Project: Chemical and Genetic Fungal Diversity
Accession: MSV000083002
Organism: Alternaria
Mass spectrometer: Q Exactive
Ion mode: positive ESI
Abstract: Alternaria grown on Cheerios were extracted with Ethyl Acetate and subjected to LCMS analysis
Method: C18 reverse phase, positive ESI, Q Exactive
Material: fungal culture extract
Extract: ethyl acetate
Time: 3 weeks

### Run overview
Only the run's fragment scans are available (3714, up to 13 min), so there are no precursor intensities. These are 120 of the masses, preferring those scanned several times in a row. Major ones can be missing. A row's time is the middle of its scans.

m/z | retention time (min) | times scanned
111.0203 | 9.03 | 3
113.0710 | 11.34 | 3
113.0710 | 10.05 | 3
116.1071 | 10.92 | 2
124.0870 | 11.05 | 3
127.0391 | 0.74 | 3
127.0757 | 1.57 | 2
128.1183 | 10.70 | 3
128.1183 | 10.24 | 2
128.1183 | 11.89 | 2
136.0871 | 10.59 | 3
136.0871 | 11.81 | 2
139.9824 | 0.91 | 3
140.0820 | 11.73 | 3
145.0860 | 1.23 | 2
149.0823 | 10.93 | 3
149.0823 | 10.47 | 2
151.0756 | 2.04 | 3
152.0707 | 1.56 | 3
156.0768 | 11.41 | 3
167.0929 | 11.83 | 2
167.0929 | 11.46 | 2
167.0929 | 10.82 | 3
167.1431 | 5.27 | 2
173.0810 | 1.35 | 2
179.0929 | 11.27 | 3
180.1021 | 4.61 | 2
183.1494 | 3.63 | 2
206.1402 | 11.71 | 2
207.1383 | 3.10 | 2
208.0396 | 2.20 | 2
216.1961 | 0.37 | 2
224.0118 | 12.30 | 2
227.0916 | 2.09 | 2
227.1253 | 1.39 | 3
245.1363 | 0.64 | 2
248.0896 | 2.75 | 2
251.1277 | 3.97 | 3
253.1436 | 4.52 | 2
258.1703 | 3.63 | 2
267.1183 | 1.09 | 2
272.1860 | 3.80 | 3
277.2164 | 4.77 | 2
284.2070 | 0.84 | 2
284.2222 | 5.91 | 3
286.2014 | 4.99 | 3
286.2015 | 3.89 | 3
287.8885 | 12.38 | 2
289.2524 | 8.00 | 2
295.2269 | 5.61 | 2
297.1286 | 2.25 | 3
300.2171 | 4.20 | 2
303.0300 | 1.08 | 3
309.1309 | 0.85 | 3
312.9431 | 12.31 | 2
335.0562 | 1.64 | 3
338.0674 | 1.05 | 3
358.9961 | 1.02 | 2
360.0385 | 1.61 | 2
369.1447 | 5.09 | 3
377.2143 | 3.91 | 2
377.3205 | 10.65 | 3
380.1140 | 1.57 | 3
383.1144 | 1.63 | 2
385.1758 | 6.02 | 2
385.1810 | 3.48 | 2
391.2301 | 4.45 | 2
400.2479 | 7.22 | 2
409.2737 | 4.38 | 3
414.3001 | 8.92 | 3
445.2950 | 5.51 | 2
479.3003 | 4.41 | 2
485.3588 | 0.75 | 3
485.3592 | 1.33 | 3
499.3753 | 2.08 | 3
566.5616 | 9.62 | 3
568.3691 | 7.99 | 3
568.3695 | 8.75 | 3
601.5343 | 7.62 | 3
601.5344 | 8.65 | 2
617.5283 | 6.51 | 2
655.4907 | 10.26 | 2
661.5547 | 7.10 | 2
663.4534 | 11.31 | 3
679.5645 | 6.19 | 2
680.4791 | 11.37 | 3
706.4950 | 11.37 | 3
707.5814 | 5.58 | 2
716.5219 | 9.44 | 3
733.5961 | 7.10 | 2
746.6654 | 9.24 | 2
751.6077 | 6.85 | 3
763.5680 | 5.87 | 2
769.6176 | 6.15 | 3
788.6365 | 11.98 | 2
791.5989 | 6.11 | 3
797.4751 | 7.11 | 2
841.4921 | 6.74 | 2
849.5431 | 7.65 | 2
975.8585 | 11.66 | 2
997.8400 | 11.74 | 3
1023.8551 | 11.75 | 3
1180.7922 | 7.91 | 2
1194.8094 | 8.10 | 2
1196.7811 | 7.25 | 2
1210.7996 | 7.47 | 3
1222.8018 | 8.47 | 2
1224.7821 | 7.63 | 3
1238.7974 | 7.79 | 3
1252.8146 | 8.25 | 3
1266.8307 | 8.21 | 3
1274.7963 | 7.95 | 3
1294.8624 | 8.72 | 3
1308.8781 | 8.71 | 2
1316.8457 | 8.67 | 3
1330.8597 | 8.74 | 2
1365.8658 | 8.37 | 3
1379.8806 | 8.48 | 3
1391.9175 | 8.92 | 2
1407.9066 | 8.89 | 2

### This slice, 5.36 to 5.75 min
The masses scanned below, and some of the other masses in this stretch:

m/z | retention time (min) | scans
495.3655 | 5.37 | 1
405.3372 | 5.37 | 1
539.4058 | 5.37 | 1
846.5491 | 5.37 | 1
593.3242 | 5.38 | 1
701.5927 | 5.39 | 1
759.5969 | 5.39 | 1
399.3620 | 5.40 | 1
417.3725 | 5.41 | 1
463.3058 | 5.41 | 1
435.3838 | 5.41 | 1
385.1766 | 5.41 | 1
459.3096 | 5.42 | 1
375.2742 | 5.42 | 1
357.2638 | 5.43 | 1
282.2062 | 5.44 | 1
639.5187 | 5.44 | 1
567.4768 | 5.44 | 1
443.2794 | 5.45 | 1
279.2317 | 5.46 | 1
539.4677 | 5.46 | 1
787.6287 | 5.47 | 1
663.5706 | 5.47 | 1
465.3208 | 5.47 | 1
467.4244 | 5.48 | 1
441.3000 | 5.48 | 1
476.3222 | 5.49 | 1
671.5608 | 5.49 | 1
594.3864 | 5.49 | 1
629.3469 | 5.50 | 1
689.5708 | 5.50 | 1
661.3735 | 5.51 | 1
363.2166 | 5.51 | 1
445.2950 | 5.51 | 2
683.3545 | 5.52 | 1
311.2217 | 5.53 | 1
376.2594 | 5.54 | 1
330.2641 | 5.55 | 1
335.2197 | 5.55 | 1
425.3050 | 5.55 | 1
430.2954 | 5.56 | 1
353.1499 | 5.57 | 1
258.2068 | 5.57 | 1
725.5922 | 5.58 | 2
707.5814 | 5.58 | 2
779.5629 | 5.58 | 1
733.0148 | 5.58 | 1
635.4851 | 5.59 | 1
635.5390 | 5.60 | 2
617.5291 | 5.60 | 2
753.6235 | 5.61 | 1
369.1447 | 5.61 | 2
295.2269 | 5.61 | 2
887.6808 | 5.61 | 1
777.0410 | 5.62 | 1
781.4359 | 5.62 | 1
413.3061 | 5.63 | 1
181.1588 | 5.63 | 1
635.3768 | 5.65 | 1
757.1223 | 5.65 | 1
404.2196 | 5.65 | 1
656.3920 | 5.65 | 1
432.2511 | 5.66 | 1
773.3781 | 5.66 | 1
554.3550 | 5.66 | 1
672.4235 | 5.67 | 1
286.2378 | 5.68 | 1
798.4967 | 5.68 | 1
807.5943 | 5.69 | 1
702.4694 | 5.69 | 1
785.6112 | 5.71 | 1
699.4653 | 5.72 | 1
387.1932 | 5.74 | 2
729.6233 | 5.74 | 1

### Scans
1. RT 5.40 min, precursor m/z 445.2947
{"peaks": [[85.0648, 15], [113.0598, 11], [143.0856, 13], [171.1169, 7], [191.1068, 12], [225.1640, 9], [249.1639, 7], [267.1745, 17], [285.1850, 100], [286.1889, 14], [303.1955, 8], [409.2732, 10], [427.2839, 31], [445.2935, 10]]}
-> The ion is C27H41O5+. Estimated probability 1.00.
Fragment ions: 445.2935 precursor | 427.2839 C27H39O4+ | 409.2732 C27H37O3+ | 303.1955 C19H27O3+ | 285.1850 C19H25O2+ | 267.1745 C19H23O+ | 225.1640 C17H21+ | 191.1068 C12H15O2+ | 171.1169 C13H15+ | 143.0856 C11H11+ | 113.0598 C6H9O2+ | 85.0648 C5H9O+

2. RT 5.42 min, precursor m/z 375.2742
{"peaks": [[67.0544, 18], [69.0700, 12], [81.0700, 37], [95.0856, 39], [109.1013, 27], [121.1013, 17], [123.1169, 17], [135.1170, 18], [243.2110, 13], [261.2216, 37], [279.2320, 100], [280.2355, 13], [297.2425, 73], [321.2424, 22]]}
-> Likely formula C20H38O6 ([M+H]+, ion C20H39O6+). Estimated probability 0.99.
Fragment ions: 321.2424 C20H33O3+ | 297.2425 C18H33O3+ | 279.2320 C18H31O2+ | 261.2216 C18H29O+ | 243.2110 C18H27+ | 109.1013 C8H13+ | 95.0856 C7H11+ | 81.0700 C6H9+ | 69.0700 C5H9+ | 67.0544 C5H7+

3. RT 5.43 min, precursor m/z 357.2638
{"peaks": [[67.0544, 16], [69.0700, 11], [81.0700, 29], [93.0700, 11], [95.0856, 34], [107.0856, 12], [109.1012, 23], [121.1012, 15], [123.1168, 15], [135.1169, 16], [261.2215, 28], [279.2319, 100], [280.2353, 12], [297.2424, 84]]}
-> Appears at about the same time as scan 2, and the two masses fit one molecule, C20H38O6, as [M+H]+ there and [M+H-H2O]+ here. The ion is then C20H37O5+.
Fragment ions: 297.2424 C18H33O3+ | 279.2319 C18H31O2+ | 261.2215 C18H29O+ | 109.1012 C8H13+ | 107.0856 C8H11+ | 95.0856 C7H11+ | 93.0700 C7H9+ | 81.0700 C6H9+ | 69.0700 C5H9+ | 67.0544 C5H7+

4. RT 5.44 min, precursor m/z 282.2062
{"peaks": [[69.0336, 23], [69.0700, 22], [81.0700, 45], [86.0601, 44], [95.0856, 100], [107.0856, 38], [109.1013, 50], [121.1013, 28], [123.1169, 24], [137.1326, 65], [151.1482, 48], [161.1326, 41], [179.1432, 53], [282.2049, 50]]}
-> The ion is C16H28NO3+. Estimated probability 0.99.
Fragment ions: 282.2049 precursor | 179.1432 C12H19O+ | 161.1326 C12H17+ | 151.1482 C11H19+ | 137.1326 C10H17+ | 109.1013 C8H13+ | 107.0856 C8H11+ | 95.0856 C7H11+ | 86.0601 C4H8NO+ | 81.0700 C6H9+ | 69.0700 C5H9+ | 69.0336 C4H5O+

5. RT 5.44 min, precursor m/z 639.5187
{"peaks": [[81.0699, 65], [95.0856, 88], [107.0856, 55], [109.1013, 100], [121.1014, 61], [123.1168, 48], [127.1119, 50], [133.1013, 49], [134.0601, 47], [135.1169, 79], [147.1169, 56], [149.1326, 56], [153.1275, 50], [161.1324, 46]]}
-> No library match. No confident formula. Low-mass fragments fit 161.1324 C12H17+, 153.1275 C10H17O+, 149.1326 C11H17+, 127.1119 C8H15O+, 109.1013 C8H13+, 107.0856 C8H11+, 95.0856 C7H11+, 81.0699 C6H9+.

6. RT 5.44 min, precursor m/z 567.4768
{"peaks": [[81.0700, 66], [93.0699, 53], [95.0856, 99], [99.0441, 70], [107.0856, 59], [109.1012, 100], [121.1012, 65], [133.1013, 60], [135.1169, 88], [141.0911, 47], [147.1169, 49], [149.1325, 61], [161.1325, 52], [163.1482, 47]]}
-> Level 3: related to the [M+H]+ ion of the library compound, C=C(C)C1CCC2(COC(C)=O)CCC3(C)C(CCC4C5(C)CCC(=O)C(C)(C)C5CCC43C)C12, with +C6H12 (+84.0939 Da). So [M+H]+ of C38H62O3. The formula is firmer than the structure.
Fragment ions: 163.1482 C12H19+ | 161.1325 C12H17+ | 149.1325 C11H17+ | 109.1012 C8H13+ | 107.0856 C8H11+ | 95.0856 C7H11+ | 93.0699 C7H9+ | 81.0700 C6H9+

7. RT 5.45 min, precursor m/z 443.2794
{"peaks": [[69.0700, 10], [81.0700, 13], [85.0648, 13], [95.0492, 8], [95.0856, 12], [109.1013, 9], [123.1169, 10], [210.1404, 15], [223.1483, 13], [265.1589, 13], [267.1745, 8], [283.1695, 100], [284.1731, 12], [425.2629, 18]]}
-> The ion is C27H39O5+. Estimated probability 1.00.
Fragment ions: 283.1695 C19H23O2+ | 267.1745 C19H23O+ | 265.1589 C19H21O+ | 223.1483 C17H19+ | 210.1404 C16H18+• | 109.1013 C8H13+ | 95.0856 C7H11+ | 95.0492 C6H7O+ | 85.0648 C5H9O+ | 81.0700 C6H9+ | 69.0700 C5H9+

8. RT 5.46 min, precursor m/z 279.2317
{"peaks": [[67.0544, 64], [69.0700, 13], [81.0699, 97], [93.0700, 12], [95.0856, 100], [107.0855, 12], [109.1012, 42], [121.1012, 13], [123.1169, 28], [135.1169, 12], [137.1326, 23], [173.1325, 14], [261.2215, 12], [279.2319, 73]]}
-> The ion is C18H31O2+. Estimated probability 1.00. Likely class: Fatty Acyls.
Fragment ions: 279.2319 precursor | 261.2215 C18H29O+ | 137.1326 C10H17+ | 109.1012 C8H13+ | 107.0855 C8H11+ | 95.0856 C7H11+ | 93.0700 C7H9+ | 81.0699 C6H9+ | 69.0700 C5H9+ | 67.0544 C5H7+

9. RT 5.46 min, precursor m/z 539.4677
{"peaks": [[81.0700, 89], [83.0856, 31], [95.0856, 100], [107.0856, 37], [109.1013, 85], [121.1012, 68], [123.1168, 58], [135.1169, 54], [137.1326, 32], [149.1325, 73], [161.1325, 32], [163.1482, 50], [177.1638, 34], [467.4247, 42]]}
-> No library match. Tentative formulas, best first: C33H63O5+ 0.89. If right, neutral C33H62O5, [M+H]+. If C33H63O5+: peaks explained: 467.4247 C33H55O+, 177.1638 C13H21+, 163.1482 C12H19+, 161.1325 C12H17+, 149.1325 C11H17+, 137.1326 C10H17+, 109.1013 C8H13+, 107.0856 C8H11+, 95.0856 C7H11+, 83.0856 C6H11+, 81.0700 C6H9+.

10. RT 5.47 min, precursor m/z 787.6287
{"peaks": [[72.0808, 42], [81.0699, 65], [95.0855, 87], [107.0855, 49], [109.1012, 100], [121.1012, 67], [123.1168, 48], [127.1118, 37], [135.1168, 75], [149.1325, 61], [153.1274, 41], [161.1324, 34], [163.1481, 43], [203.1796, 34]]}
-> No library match. No confident formula. Low-mass fragments fit 163.1481 C12H19+, 161.1324 C12H17+, 153.1274 C10H17O+, 149.1325 C11H17+, 127.1118 C8H15O+, 109.1012 C8H13+, 107.0855 C8H11+, 95.0855 C7H11+, 81.0699 C6H9+, 72.0808 C4H10N+.

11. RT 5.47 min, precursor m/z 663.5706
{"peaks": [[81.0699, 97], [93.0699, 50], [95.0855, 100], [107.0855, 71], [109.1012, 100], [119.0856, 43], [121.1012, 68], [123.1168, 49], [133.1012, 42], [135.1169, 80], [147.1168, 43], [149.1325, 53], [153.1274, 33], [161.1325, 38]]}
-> Best ion formula, uncertain: C45H75O3+. Estimated probability 0.59.
Fragment ions: 161.1325 C12H17+ | 153.1274 C10H17O+ | 149.1325 C11H17+ | 119.0856 C9H11+ | 109.1012 C8H13+ | 107.0855 C8H11+ | 95.0855 C7H11+ | 93.0699 C7H9+ | 81.0699 C6H9+

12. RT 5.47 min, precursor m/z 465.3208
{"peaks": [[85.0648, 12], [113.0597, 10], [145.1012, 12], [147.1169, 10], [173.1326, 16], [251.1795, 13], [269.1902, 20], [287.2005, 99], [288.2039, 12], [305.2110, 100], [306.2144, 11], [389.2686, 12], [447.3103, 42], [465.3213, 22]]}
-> The ion is C27H45O6+. Estimated probability 1.00.
Fragment ions: 465.3213 precursor | 447.3103 C27H43O5+ | 389.2686 C24H37O4+ | 305.2110 C19H29O3+ | 287.2005 C19H27O2+ | 251.1795 C19H23+ | 173.1326 C13H17+ | 145.1012 C11H13+ | 113.0597 C6H9O2+ | 85.0648 C5H9O+

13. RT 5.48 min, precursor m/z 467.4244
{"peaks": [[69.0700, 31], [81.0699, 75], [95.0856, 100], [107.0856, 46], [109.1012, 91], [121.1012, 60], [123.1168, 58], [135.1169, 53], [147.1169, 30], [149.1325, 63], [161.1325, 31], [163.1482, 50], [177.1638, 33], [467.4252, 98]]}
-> The ion is C33H55O+. Estimated probability 0.99.
Fragment ions: 467.4252 precursor | 177.1638 C13H21+ | 163.1482 C12H19+ | 161.1325 C12H17+ | 149.1325 C11H17+ | 109.1012 C8H13+ | 107.0856 C8H11+ | 95.0856 C7H11+ | 81.0699 C6H9+ | 69.0700 C5H9+

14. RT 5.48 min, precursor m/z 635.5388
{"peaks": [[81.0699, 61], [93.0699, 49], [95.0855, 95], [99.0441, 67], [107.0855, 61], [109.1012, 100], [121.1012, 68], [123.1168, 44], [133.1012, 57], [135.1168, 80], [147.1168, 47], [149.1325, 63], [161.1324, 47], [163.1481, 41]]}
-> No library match. Tentative formulas, best first: C43H71O3+ 0.79. If right, neutral C43H70O3, [M+H]+. If C43H71O3+: fragments: 163.1481 C12H19+, 161.1324 C12H17+, 149.1325 C11H17+, 109.1012 C8H13+, 107.0855 C8H11+, 99.0441 C5H7O2+, 95.0855 C7H11+, 93.0699 C7H9+, 81.0699 C6H9+.

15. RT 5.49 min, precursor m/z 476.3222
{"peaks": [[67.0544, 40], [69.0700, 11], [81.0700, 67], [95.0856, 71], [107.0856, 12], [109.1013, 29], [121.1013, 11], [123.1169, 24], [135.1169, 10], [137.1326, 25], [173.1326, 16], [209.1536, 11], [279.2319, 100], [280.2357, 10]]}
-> Likely formula C24H42O8 ([M+NH4]+, ion C24H46NO8+). Estimated probability 0.92.
Fragment ions: 279.2319 C18H31O2+ | 209.1536 C13H21O2+ | 173.1326 C13H17+ | 137.1326 C10H17+ | 109.1013 C8H13+ | 107.0856 C8H11+ | 95.0856 C7H11+ | 81.0700 C6H9+ | 69.0700 C5H9+ | 67.0544 C5H7+

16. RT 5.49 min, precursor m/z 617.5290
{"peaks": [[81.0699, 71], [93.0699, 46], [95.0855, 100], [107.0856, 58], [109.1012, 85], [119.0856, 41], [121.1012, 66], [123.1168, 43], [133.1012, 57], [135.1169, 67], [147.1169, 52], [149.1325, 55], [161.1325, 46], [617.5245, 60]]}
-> Precursor ion composition C43H69O2+; no structure assigned.
Fragment ions: 617.5245 precursor | 161.1325 C12H17+ | 149.1325 C11H17+ | 119.0856 C9H11+ | 109.1012 C8H13+ | 107.0856 C8H11+ | 95.0855 C7H11+ | 93.0699 C7H9+ | 81.0699 C6H9+

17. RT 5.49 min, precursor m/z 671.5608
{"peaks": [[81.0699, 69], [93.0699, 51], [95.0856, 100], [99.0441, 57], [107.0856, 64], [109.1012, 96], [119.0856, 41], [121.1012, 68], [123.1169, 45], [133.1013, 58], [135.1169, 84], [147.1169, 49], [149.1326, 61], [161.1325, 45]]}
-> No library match. Tentative formulas, best first: C43H75O5+ 0.86. If right, neutral C43H74O5, [M+H]+. If C43H75O5+: peaks explained: 161.1325 C12H17+, 149.1326 C11H17+, 119.0856 C9H11+, 109.1012 C8H13+, 107.0856 C8H11+, 99.0441 C5H7O2+, 95.0856 C7H11+, 93.0699 C7H9+, 81.0699 C6H9+.

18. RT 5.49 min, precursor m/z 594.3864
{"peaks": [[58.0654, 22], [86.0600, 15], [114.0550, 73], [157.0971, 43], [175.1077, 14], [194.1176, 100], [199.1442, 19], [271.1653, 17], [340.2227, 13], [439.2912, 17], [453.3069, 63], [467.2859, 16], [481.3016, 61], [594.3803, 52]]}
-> [M+H]+, C30H51N5O7, CCC(C)C1NC(=O)C2CCCN2C(=O)C(CC(C)C)OC(=O)CCNC(=O)C(C)N(C)C(=O)C(C(C)C)N(C)C1=O, Destruxin B [level 2] No standard was run, so an isomer is possible.
Fragment ions: 594.3803 precursor | 481.3016 C24H41N4O6+ | 453.3069 C23H41N4O5+ | 340.2227 C17H30N3O4+ | 271.1653 C13H23N2O4+ | 199.1442 C10H19N2O2+ | 194.1176 C11H16NO2+ | 175.1077 C7H15N2O3+ | 157.0971 C7H13N2O2+ | 114.0550 C5H8NO2+ | 86.0600 C4H8NO+ | 58.0654 C3H8N+

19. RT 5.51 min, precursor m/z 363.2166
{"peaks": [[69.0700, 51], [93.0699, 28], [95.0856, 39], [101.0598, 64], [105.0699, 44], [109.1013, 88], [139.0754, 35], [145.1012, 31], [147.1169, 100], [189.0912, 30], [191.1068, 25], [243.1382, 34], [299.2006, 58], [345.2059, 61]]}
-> The ion is C21H31O5+. Estimated probability 1.00.
Fragment ions: 345.2059 C21H29O4+ | 299.2006 C20H27O2+ | 243.1382 C16H19O2+ | 191.1068 C12H15O2+ | 189.0912 C12H13O2+ | 145.1012 C11H13+ | 139.0754 C8H11O2+ | 109.1013 C8H13+ | 105.0699 C8H9+ | 101.0598 C5H9O2+ | 95.0856 C7H11+ | 93.0699 C7H9+ | 69.0700 C5H9+

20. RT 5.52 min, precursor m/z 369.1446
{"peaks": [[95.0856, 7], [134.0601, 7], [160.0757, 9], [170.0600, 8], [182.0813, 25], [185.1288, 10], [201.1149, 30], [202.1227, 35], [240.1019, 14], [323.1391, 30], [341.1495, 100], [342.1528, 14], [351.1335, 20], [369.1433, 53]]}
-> Likely formula C20H20N2O5 ([M+H]+, ion C20H21N2O5+). Estimated probability 0.92.
Fragment ions: 369.1433 precursor | 351.1335 C20H19N2O4+ | 341.1495 C19H21N2O4+ | 323.1391 C19H19N2O3+ | 240.1019 C15H14NO2+ | 202.1227 C13H16NO+ | 201.1149 C13H15NO+• | 182.0813 C9H12NO3+ | 170.0600 C11H8NO+ | 160.0757 C10H10NO+ | 134.0601 C8H8NO+ | 95.0856 C7H11+

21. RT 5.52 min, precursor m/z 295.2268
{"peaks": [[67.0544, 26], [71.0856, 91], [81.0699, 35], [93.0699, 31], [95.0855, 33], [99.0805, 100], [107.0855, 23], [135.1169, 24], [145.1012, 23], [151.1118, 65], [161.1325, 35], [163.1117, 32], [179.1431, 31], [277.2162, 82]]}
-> The ion is C18H31O3+. Estimated probability 1.00.
Fragment ions: 277.2162 C18H29O2+ | 179.1431 C12H19O+ | 163.1117 C11H15O+ | 161.1325 C12H17+ | 151.1118 C10H15O+ | 145.1012 C11H13+ | 107.0855 C8H11+ | 99.0805 C6H11O+ | 95.0855 C7H11+ | 93.0699 C7H9+ | 81.0699 C6H9+ | 71.0856 C5H11+ | 67.0544 C5H7+

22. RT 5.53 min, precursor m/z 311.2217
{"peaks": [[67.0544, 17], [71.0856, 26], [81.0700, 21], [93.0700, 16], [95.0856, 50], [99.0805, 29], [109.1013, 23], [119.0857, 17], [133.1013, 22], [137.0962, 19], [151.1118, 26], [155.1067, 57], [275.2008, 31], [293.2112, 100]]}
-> Precursor ion composition C18H31O4+; no structure assigned.
Fragment ions: 293.2112 C18H29O3+ | 275.2008 C18H27O2+ | 155.1067 C9H15O2+ | 151.1118 C10H15O+ | 137.0962 C9H13O+ | 119.0857 C9H11+ | 109.1013 C8H13+ | 99.0805 C6H11O+ | 95.0856 C7H11+ | 93.0700 C7H9+ | 81.0700 C6H9+ | 71.0856 C5H11+ | 67.0544 C5H7+

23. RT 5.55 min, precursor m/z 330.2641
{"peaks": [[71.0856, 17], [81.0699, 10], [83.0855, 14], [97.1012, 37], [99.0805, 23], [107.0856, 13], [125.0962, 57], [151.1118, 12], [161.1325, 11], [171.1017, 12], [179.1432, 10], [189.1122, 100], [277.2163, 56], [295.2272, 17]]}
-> The ion is C18H36NO4+. Estimated probability 1.00.
Fragment ions: 295.2272 C18H31O3+ | 277.2163 C18H29O2+ | 189.1122 C9H17O4+ | 179.1432 C12H19O+ | 171.1017 C9H15O3+ | 161.1325 C12H17+ | 151.1118 C10H15O+ | 125.0962 C8H13O+ | 107.0856 C8H11+ | 99.0805 C6H11O+ | 97.1012 C7H13+ | 83.0855 C6H11+ | 81.0699 C6H9+ | 71.0856 C5H11+

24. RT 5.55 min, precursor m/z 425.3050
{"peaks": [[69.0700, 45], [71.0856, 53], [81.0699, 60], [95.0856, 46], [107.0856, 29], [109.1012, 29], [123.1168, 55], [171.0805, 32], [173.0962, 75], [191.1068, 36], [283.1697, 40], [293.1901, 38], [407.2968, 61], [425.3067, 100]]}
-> The ion is C28H41O3+. Estimated probability 0.99.
Fragment ions: 425.3067 precursor | 293.1901 C21H25O+ | 283.1697 C19H23O2+ | 191.1068 C12H15O2+ | 173.0962 C12H13O+ | 171.0805 C12H11O+ | 109.1012 C8H13+ | 107.0856 C8H11+ | 95.0856 C7H11+ | 81.0699 C6H9+ | 71.0856 C5H11+ | 69.0700 C5H9+

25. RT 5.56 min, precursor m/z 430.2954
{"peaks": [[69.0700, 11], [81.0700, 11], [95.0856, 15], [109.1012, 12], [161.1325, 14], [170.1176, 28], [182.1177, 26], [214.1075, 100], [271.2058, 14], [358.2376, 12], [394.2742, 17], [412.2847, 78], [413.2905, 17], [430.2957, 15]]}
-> Level 3: C26H39NO4 | [M+H]+ | CCC(C)c1c(O)c(C(=O)C2C3C(C)CC(C)CC3C=CC2C2(C)OC2C)c(O)n1C or isomer.
Fragment ions: 430.2957 precursor | 412.2847 C26H38NO3+ | 394.2742 C26H36NO2+ | 358.2376 C22H32NO3+ | 214.1075 C10H16NO4+ | 182.1177 C10H16NO2+ | 170.1176 C9H16NO2+ | 161.1325 C12H17+ | 109.1012 C8H13+ | 95.0856 C7H11+ | 81.0700 C6H9+ | 69.0700 C5H9+

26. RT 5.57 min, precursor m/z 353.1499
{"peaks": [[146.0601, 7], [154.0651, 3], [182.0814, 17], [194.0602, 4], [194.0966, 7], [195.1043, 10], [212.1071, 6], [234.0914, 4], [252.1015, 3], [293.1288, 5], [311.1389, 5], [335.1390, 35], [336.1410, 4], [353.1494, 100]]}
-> Likely formula C20H20N2O4 ([M+H]+, ion C20H21N2O4+). Estimated probability 0.93.
Possible structures for C20H20N2O4 [M+H]+ (probability): Chrundudine C, CC(=O)C1=C(O)C2C3c4c[nH]c5cccc(c45)C(O)C3C(C)(C)N2C1=O, p=0.13 | none of these, p=0.87
Fragment ions: 353.1494 precursor | 335.1390 C20H19N2O3+ | 311.1389 C18H19N2O3+ | 293.1288 C18H17N2O2+ | 252.1015 C16H14NO2+ | 234.0914 C16H12NO+ | 212.1071 C14H14NO+ | 195.1043 C14H13N+• | 194.0966 C14H12N+ | 194.0602 C13H8NO+ | 182.0814 C9H12NO3+ | 154.0651 C11H8N+ | 146.0601 C9H8NO+

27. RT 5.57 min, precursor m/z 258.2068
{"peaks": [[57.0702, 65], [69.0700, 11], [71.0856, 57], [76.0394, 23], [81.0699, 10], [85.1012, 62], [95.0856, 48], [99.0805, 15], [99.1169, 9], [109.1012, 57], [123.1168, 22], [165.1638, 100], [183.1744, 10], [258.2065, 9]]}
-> Likely formula C14H27NO3 ([M+H]+, ion C14H28NO3+). Estimated probability 0.98.
Fragment ions: 258.2065 precursor | 183.1744 C12H23O+ | 165.1638 C12H21+ | 109.1012 C8H13+ | 99.1169 C7H15+ | 99.0805 C6H11O+ | 95.0856 C7H11+ | 85.1012 C6H13+ | 81.0699 C6H9+ | 76.0394 C2H6NO2+ | 71.0856 C5H11+ | 69.0700 C5H9+ | 57.0702 C4H9+

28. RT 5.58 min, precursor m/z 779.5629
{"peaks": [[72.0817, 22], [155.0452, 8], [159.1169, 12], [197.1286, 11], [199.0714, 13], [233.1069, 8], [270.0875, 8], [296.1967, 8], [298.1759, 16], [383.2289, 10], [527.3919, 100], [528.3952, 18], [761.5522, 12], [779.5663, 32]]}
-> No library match. No confident formula. Losses from the precursor: H2O to 761.5522. Low-mass fragments fit 159.1169 C12H15+, 155.0452 C6H7N2O3+.

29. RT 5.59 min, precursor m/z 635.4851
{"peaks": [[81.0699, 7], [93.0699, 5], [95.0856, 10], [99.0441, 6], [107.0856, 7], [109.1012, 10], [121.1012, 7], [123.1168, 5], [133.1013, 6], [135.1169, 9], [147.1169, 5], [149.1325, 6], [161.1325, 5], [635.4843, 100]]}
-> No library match. Tentative formulas, best first: C33H67N2O9+ 0.23. Low-mass fragments fit 161.1325 C12H17+, 149.1325 C11H17+, 109.1012 C8H13+, 107.0856 C8H11+, 99.0441 C5H7O2+, 95.0856 C7H11+, 93.0699 C7H9+, 81.0699 C6H9+.

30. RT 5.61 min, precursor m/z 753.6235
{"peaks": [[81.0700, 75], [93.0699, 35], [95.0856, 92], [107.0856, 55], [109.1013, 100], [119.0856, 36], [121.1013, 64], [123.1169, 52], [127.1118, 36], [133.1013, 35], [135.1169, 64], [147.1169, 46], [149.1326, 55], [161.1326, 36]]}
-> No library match. Tentative formulas, best first: C45H85O8+ 0.85. If right, neutral C45H84O8, [M+H]+. If C45H85O8+: fragments: 161.1326 C12H17+, 149.1326 C11H17+, 127.1118 C8H15O+, 119.0856 C9H11+, 109.1013 C8H13+, 107.0856 C8H11+, 95.0856 C7H11+, 93.0699 C7H9+, 81.0700 C6H9+.

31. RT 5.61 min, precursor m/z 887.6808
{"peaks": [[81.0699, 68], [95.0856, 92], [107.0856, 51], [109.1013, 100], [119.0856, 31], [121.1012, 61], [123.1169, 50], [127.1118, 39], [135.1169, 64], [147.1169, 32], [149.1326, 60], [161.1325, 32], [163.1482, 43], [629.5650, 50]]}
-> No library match. No confident formula. Low-mass fragments fit 163.1482 C12H19+, 161.1325 C12H17+, 149.1326 C11H17+, 127.1118 C8H15O+, 119.0856 C9H11+, 109.1013 C8H13+, 107.0856 C8H11+, 95.0856 C7H11+, 81.0699 C6H9+.

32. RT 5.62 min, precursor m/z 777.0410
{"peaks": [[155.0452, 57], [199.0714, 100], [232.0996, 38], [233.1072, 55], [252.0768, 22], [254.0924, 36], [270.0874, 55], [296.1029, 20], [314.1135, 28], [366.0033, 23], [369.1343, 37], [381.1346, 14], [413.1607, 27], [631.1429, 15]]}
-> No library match. No confident formula. Low-mass fragments fit 155.0452 C6H7N2O3+.

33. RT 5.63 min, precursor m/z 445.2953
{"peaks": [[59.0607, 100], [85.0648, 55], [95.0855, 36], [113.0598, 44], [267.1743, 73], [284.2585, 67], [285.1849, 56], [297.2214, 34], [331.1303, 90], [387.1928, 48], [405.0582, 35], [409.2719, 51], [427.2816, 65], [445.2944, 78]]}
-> Best ion formula, uncertain: C27H41O5+. Estimated probability 0.65.
Fragment ions: 445.2944 precursor | 297.2214 C21H29O+ | 285.1849 C19H25O2+ | 267.1743 C19H23O+ | 113.0598 C6H9O2+ | 95.0855 C7H11+ | 85.0648 C5H9O+

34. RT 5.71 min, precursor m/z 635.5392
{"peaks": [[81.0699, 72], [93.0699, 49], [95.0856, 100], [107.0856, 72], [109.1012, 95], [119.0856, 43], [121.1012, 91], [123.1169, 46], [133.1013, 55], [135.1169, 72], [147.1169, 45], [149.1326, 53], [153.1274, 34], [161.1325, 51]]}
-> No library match. Tentative formulas, best first: C43H71O3+ 0.80. If right, neutral C43H70O3, [M+H]+. If C43H71O3+: assigned ions: 161.1325 C12H17+, 153.1274 C10H17O+, 149.1326 C11H17+, 119.0856 C9H11+, 109.1012 C8H13+, 107.0856 C8H11+, 95.0856 C7H11+, 93.0699 C7H9+, 81.0699 C6H9+.

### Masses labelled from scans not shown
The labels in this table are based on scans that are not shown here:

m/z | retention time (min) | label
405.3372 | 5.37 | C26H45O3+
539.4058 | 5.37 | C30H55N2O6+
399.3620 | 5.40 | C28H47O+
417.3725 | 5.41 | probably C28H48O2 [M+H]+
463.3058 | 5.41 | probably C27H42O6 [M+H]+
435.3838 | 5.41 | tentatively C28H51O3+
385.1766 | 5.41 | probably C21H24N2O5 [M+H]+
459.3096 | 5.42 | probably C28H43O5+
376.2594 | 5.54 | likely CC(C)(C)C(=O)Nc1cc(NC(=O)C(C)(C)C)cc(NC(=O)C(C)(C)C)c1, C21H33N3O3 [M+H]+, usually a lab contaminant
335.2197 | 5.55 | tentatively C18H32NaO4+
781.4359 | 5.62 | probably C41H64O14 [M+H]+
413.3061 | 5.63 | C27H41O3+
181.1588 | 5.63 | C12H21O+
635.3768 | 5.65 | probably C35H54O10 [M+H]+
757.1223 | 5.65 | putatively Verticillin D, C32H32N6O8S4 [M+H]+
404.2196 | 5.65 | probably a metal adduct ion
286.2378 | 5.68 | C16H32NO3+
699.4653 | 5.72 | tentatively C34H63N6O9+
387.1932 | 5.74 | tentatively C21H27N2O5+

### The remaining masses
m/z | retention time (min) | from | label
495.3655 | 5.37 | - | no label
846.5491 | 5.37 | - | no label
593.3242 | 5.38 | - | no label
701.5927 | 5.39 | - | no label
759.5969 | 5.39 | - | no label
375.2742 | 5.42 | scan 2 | probably C20H38O6 [M+H]+
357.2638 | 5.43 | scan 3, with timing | probably [M+H-H2O]+ of the molecule that gives 375.2742 (C20H38O6)
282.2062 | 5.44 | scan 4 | C16H28NO3+
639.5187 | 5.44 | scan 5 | no label
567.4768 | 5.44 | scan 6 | probably C38H62O3 [M+H]+
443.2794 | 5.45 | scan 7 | C27H39O5+
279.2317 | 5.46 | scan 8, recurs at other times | C18H31O2+ (perhaps background, or a peak's tail)
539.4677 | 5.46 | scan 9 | no label
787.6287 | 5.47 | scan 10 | no label
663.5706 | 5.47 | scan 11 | tentatively C45H75O3+
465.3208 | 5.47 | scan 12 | C27H45O6+
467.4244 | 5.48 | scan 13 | C33H55O+
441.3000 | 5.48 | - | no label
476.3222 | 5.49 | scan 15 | probably C24H42O8 [M+NH4]+
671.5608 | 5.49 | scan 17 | no label
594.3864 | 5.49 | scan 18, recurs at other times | putatively Destruxin B or an isomer, C30H51N5O7 [M+H]+ (perhaps background, or a peak's tail)
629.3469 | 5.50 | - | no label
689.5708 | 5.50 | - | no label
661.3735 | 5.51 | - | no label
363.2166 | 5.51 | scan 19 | C21H31O5+
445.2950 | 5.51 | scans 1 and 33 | C27H41O5+
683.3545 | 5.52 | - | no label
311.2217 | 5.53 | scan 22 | C18H31O4+
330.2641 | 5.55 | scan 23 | C18H36NO4+
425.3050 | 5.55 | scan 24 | C28H41O3+
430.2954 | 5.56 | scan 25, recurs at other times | tentatively CCC(C)c1c(O)c(C(=O)C2C3C(C)CC(C)CC3C=CC2C2(C)OC2C)c(O)n1C or an isomer, C26H39NO4 [M+H]+ (perhaps background, or a peak's tail)
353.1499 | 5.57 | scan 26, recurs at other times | probably C20H20N2O4 [M+H]+ (perhaps background, or a peak's tail)
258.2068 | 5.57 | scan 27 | probably C14H27NO3 [M+H]+
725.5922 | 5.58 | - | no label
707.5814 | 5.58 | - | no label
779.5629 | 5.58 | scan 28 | no label
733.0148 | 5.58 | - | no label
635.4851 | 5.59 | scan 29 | no label
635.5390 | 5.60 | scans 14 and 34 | no label
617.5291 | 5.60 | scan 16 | C43H69O2+
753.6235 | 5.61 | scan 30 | no label
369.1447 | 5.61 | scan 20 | probably C20H20N2O5 [M+H]+
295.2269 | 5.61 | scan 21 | C18H31O3+
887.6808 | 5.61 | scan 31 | no label
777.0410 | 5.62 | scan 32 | no label
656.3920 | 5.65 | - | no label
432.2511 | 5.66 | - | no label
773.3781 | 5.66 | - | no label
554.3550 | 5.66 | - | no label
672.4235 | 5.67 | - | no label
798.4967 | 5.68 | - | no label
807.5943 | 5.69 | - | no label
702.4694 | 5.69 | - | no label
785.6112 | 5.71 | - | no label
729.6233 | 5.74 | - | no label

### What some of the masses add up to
- At 5.42 min, 2 masses probably come from one molecule, C20H38O6: 375.2742 [M+H]+ and 357.2638 [M+H-H2O]+.